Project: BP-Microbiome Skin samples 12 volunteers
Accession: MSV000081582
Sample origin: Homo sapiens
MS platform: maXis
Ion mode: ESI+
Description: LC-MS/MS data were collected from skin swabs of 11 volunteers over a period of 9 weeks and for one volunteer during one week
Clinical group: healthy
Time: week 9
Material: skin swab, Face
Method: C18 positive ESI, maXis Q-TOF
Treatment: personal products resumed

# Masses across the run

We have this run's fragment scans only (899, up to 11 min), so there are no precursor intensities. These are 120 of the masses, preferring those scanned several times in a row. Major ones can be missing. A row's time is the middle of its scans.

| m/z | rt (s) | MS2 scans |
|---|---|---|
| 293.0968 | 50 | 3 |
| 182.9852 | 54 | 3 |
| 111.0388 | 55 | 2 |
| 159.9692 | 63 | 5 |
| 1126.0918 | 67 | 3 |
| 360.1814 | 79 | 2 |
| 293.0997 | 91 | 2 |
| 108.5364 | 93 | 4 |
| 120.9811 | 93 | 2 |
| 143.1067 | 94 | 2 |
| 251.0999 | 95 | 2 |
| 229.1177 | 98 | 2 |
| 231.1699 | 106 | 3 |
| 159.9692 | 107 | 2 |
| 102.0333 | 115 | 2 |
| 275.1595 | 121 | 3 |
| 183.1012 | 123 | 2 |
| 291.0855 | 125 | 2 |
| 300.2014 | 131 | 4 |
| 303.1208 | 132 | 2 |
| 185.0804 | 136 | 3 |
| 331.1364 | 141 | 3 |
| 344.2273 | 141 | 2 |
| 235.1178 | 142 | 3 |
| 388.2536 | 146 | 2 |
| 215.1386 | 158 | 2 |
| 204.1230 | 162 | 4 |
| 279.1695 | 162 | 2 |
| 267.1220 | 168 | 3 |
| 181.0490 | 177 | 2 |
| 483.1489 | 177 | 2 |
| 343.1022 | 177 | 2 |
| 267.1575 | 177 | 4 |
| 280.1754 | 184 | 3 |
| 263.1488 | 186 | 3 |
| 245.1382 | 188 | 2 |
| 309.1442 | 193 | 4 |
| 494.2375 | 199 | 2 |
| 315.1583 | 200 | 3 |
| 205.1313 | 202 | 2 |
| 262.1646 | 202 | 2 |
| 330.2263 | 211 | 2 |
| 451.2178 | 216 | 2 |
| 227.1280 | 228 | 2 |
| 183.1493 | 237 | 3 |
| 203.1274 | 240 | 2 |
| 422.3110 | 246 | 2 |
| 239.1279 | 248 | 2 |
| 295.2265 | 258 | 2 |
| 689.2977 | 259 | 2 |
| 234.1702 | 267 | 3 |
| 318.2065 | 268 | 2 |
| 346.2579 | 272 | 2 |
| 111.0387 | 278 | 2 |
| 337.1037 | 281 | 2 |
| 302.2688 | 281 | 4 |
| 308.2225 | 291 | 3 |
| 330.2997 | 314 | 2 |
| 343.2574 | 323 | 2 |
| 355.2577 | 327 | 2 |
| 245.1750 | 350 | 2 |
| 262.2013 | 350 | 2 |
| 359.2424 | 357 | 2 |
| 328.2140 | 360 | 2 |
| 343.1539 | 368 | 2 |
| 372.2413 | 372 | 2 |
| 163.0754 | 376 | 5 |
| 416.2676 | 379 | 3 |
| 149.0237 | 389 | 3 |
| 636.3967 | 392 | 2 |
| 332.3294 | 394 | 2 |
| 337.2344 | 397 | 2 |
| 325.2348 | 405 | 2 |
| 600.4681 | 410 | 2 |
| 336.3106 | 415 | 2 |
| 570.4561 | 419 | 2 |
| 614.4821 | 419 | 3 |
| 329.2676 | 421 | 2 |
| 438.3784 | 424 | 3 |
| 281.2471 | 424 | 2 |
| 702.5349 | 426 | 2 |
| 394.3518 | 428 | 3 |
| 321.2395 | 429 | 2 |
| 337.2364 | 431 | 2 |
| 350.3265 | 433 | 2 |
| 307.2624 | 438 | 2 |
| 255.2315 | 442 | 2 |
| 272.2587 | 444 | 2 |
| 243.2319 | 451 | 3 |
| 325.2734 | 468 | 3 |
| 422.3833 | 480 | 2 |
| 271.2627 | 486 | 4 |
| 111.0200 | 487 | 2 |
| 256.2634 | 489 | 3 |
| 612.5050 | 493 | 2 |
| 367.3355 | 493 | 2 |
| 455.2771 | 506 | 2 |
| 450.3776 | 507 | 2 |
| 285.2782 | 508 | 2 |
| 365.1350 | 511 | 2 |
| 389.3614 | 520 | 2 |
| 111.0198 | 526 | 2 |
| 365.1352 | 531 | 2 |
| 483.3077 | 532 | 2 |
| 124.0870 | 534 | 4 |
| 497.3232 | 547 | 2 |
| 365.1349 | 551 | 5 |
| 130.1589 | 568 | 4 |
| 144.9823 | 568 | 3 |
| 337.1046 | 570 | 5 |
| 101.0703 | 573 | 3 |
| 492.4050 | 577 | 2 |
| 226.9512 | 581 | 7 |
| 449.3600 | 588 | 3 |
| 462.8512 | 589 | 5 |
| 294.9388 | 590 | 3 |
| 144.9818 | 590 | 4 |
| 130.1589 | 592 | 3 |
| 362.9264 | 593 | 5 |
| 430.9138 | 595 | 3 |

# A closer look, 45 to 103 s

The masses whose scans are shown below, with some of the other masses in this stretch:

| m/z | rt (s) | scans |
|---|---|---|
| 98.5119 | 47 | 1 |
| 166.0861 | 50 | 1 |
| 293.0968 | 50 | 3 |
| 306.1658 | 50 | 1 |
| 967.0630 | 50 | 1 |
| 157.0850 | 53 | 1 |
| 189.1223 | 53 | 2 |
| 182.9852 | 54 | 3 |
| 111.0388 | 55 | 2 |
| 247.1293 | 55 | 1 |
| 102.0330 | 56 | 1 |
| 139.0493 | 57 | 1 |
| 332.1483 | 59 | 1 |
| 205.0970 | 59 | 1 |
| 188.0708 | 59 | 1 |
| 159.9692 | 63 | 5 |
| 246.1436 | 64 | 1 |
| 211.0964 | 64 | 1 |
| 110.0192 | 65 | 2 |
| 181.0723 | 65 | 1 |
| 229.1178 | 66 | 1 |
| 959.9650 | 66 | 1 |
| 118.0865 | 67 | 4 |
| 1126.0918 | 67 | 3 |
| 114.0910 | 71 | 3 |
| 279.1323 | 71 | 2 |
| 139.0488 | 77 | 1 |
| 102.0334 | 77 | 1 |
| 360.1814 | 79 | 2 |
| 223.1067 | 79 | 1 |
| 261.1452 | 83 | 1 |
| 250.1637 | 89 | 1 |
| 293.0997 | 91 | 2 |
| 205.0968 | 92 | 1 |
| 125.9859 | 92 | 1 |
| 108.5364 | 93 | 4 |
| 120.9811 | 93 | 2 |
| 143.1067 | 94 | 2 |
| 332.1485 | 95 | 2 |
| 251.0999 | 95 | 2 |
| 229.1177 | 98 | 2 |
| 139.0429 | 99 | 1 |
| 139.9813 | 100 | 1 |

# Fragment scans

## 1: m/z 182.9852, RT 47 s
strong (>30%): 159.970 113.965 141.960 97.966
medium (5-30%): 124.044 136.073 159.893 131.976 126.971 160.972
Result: Reads as inorganic or metal-containing ion. This scan alone may not settle the call.

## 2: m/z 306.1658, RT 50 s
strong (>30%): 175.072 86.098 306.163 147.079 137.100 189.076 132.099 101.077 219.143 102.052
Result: Ion formula C12H24N3O6+; adduct and structure open. This scan alone may not settle the call.

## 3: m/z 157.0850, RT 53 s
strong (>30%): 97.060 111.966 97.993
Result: Best ion formula, uncertain: C6H14NaO3+. Another ion of the same compound would help confirm this.

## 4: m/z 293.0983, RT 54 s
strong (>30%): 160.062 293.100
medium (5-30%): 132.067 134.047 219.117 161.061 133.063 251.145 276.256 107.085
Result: Likely EDTA, O=C(O)CN(CCN(CC(=O)O)CC(=O)O)CC(=O)O (C10H16N2O8, [M+H]+). Likely class: Carboxylic acids and derivatives.
Structure candidates for C10H16N2O8 [M+H]+, most likely first: 87% EDTA, O=C(O)CN(CCN(CC(=O)O)CC(=O)O)CC(=O)O; 3% EDDS, O=C(O)CC(NCCNC(CC(=O)O)C(=O)O)C(=O)O; 10% something else
Annotated peaks: m/z 293.100 C10H17N2O8+ (precursor); m/z 133.063 C9H9O+; m/z 107.085 C8H11+

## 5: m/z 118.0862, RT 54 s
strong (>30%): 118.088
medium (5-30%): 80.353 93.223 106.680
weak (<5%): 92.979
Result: Best ion formula, uncertain: C5H12NO2+. This scan alone may not settle the call.

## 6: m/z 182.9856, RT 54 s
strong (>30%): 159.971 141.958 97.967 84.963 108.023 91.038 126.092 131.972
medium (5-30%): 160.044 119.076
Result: Reads as inorganic or metal-containing ion. This scan alone may not settle the call.

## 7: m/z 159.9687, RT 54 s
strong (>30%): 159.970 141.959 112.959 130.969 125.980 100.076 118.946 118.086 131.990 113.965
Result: Best ion formula, uncertain: C4H2NO4S+. This scan alone may not settle the call. Much of the strong signal is not assigned to this ion.

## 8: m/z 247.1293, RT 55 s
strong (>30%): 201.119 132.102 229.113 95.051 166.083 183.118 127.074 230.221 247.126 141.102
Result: No formula scored well. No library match.

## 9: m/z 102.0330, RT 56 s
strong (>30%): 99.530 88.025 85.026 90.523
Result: Best ion formula, uncertain: C7H4N+. May be an in-source fragment. Much of the strong signal is not assigned to this ion.

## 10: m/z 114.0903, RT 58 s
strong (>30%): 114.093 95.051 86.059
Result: Ion formula C6H12NO+; adduct and structure open. This scan alone may not settle the call.

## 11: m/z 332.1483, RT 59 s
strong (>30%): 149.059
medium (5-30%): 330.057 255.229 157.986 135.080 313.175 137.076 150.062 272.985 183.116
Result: Best ion formula, uncertain: C18H22NO5+. This scan alone may not settle the call. Much of the strong signal is not assigned to this ion.

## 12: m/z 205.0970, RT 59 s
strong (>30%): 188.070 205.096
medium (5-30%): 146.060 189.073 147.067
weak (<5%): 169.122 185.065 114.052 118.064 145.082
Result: Tentatively Tryptophan, NC(Cc1c[nH]c2ccccc12)C(=O)O (C11H12N2O2, [M+H]+). Likely class: Indoles and derivatives. This scan alone may not settle the call.
Structure candidates for C11H12N2O2 [M+H]+, most likely first: 60% Tryptophan, NC(Cc1c[nH]c2ccccc12)C(=O)O; 16% 2-(1H-indol-3-ylmethylamino)acetic acid, O=C(O)CNCc1c[nH]c2ccccc12; 24% something else
Annotated peaks: m/z 205.096 C11H13N2O2+ (precursor); m/z 188.070 C11H10NO2+ (NH3 lost); m/z 146.060 C9H8NO+ (C2H5NO lost); m/z 118.064 C8H8N+ (C3H5NO2 lost)

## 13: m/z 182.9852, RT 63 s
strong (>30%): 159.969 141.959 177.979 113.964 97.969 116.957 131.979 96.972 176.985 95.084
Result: Reads as inorganic or metal-containing ion. This scan alone may not settle the call.

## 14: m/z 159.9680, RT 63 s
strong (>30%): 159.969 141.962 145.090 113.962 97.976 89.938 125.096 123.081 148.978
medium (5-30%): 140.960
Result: Reads as inorganic or metal-containing ion. This scan alone may not settle the call.

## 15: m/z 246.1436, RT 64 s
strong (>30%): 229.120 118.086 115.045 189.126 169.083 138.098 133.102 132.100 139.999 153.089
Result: Low-mass fragments fit 118.086 C5H12NO2+. No formula scored well. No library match.

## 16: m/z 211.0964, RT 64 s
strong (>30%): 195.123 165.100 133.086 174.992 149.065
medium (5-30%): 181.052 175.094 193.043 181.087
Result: Ion formula C11H15O4+; adduct and structure open. This scan alone may not settle the call. Much of the strong signal is not assigned to this ion.

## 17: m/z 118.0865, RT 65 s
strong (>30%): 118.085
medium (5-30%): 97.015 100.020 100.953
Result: Best ion formula, uncertain: C5H12NO2+.

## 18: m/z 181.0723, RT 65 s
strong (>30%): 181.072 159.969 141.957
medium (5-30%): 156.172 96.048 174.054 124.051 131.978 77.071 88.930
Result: Best ion formula, uncertain: C7H9N4O2+. The call may need more than this one scan.

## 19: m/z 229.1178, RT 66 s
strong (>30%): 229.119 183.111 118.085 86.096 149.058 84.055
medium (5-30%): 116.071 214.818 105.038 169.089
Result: Ion formula C10H17N2O4+; adduct and structure open. This scan alone may not settle the call.

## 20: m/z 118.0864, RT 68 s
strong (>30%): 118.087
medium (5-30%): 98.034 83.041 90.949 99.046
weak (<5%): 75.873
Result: Best ion formula, uncertain: C5H12NO2+.

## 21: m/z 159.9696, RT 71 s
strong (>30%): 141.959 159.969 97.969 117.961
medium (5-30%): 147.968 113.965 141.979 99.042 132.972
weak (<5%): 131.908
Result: Best ion formula, uncertain: C4H2NO4S+. This scan alone may not settle the call.
Annotated peaks: m/z 159.969 C4H2NO4S+ (precursor); m/z 141.959 C4NO3S+ (H2O lost); m/z 113.965 C3NO2S+ (CH2O2 lost); m/z 97.969 C3NOS+ (CH2O3 lost)

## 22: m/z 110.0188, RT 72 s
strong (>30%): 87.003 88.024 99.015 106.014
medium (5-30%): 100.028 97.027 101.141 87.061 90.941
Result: Reads as inorganic or metal-containing ion. This scan alone may not settle the call.

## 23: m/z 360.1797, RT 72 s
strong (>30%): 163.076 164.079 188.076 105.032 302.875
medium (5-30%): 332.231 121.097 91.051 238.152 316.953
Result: Best ion formula, uncertain: C20H26NO5+. This scan alone may not settle the call. Much of the strong signal is not assigned to this ion.

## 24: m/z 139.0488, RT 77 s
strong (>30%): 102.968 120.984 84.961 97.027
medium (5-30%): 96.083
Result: Reads as inorganic or metal-containing ion. This scan alone may not settle the call.

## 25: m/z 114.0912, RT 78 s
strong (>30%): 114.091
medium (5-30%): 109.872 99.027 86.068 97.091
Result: Best ion formula, uncertain: C6H12NO+.

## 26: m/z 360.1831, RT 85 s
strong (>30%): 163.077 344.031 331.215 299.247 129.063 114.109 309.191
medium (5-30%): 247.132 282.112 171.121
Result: Best ion formula, uncertain: C20H26NO5+. This scan alone may not settle the call. Much of the strong signal is not assigned to this ion.

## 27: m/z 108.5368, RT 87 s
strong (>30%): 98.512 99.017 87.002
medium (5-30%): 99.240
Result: Reads as inorganic or metal-containing ion. This scan alone may not settle the call.

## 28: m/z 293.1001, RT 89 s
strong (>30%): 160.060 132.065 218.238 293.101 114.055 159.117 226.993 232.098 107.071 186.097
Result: Ion formula C10H17N2O8+; adduct and structure open. This scan alone may not settle the call.

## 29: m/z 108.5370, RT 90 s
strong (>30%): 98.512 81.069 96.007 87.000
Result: Reads as inorganic or metal-containing ion. This scan alone may not settle the call.

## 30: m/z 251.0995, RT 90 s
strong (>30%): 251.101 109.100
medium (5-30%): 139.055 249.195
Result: Best ion formula, uncertain: C10H16N2NaO4+. Another ion of the same compound would help confirm this.

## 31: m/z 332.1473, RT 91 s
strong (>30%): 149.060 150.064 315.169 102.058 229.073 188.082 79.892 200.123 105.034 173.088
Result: Best ion formula, uncertain: C18H22NO5+. This scan alone may not settle the call. Much of the strong signal is not assigned to this ion.

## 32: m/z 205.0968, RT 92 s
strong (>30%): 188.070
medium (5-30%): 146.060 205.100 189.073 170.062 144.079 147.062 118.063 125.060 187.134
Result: Likely Tryptophan, NC(Cc1c[nH]c2ccccc12)C(=O)O (C11H12N2O2, [M+H]+). Likely class: Indoles and derivatives. This scan alone may not settle the call.
Structure candidates for C11H12N2O2 [M+H]+, most likely first: 87% Tryptophan, NC(Cc1c[nH]c2ccccc12)C(=O)O; 13% something else
Annotated peaks: m/z 188.070 C11H10NO2+ (NH3 lost); m/z 146.060 C9H8NO+ (C2H5NO lost); m/z 144.079 C10H10N+ (CH3NO2 lost); m/z 125.060 C7H9O2+ (C4H4N2 lost)

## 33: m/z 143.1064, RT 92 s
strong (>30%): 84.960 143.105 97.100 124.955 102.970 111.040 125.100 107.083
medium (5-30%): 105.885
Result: Likely formula C8H14O2 ([M+H]+, ion C8H15O2+).

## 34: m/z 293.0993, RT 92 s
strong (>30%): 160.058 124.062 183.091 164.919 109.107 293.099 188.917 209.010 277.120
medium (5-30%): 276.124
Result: Best ion formula, uncertain: C10H17N2O8+.

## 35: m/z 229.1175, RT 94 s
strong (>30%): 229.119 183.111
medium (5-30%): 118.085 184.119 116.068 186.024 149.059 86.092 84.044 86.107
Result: [M+H]+ of C10H16N2O4; a weak lead is Pyroglutamylvaline, CC(C)C(NC(=O)C1CCC(=O)N1)C(=O)O or something close to it.

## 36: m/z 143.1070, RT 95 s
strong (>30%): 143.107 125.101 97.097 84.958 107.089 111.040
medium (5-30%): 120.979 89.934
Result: Ion formula C8H15O2+; adduct and structure open. This scan alone may not settle the call.

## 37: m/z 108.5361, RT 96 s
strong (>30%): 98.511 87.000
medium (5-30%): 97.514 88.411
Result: Reads as inorganic or metal-containing ion. This scan alone may not settle the call.

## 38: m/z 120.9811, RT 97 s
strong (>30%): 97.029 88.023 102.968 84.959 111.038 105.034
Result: Reads as inorganic or metal-containing ion. This scan alone may not settle the call.

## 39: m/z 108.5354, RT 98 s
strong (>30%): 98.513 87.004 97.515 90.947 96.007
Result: Reads as inorganic or metal-containing ion. This scan alone may not settle the call.

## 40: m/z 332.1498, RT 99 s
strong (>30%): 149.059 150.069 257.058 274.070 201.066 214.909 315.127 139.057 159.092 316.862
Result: Best ion formula, uncertain: C18H22NO5+. This scan alone may not settle the call. Much of the strong signal is not assigned to this ion.

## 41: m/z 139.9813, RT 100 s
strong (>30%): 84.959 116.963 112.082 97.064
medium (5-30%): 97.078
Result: Reads as inorganic or metal-containing ion. This scan alone may not settle the call.

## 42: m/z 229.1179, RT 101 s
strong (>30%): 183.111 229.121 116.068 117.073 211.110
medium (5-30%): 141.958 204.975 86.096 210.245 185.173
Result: Losses from the precursor: CH2O2 to 183.111. Low-mass fragments fit 86.096 C5H12N+. No formula scored well. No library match.

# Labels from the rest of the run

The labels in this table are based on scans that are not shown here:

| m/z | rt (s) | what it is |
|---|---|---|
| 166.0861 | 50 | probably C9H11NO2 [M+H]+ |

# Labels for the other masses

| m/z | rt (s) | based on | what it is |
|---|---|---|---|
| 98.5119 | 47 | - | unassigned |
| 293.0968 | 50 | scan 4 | likely EDTA, C10H16N2O8 [M+H]+, usually a lab contaminant |
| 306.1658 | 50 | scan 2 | probably C12H24N3O6+ |
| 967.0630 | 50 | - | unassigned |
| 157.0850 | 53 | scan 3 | tentatively C6H14NaO3+ |
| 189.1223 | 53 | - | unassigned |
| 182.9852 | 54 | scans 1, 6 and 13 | probably an inorganic or metal-containing ion |
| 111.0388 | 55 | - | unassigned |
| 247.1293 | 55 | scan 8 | unassigned |
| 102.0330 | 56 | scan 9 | tentatively C7H4N+ (the spectrum may be mixed) |
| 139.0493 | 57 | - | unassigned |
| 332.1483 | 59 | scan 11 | tentatively C18H22NO5+ (the spectrum may be mixed) |
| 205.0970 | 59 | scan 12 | tentatively Tryptophan, C11H12N2O2 [M+H]+ |
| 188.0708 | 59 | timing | probably [M+H-NH3]+ of the molecule that gives 205.0970 (tentatively Tryptophan) |
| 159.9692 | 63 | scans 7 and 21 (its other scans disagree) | tentatively C4H2NO4S+ (the spectrum may be mixed) |
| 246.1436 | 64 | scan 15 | unassigned |
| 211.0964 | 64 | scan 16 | probably C11H15O4+ (the spectrum may be mixed) |
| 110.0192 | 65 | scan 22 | probably an inorganic or metal-containing ion |
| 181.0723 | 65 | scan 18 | tentatively C7H9N4O2+ |
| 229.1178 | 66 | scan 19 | probably C10H17N2O4+ |
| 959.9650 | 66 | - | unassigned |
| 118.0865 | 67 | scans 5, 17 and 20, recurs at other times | tentatively C5H12NO2+ (perhaps background, or a peak's tail) |
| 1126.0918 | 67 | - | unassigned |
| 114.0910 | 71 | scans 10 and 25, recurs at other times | probably C6H12NO+ (perhaps background, or a peak's tail) |
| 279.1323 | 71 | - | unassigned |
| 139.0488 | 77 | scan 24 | probably an inorganic or metal-containing ion |
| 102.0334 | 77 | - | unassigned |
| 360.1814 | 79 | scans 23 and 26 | tentatively C20H26NO5+ (the spectrum may be mixed) |
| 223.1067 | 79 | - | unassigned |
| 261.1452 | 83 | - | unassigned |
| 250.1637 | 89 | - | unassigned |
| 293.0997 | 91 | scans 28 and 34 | probably C10H17N2O8+ |
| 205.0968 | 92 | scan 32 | likely Tryptophan, C11H12N2O2 [M+H]+ |
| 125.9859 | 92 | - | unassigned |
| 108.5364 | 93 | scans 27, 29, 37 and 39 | probably an inorganic or metal-containing ion |
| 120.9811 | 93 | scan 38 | probably an inorganic or metal-containing ion |
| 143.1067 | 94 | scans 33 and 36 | probably C8H14O2 [M+H]+ |
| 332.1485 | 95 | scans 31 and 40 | tentatively C18H22NO5+ (the spectrum may be mixed) |
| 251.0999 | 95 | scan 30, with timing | probably [M+Na]+ of the molecule that gives 229.1177 (tentatively Pyroglutamylvaline or an isomer) |
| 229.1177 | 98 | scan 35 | tentatively Pyroglutamylvaline or an isomer, C10H16N2O4 [M+H]+ |
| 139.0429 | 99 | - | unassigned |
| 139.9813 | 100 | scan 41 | probably an inorganic or metal-containing ion |

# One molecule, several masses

- At 59 s, 2 masses probably come from one molecule, tentatively Tryptophan (C11H12N2O2): 205.0970 [M+H]+ and 188.0708 [M+H-NH3]+.
- At 98 s, 2 masses probably come from one molecule, tentatively Pyroglutamylvaline or an isomer (C10H16N2O4): 229.1177 [M+H]+ and 251.0999 [M+Na]+.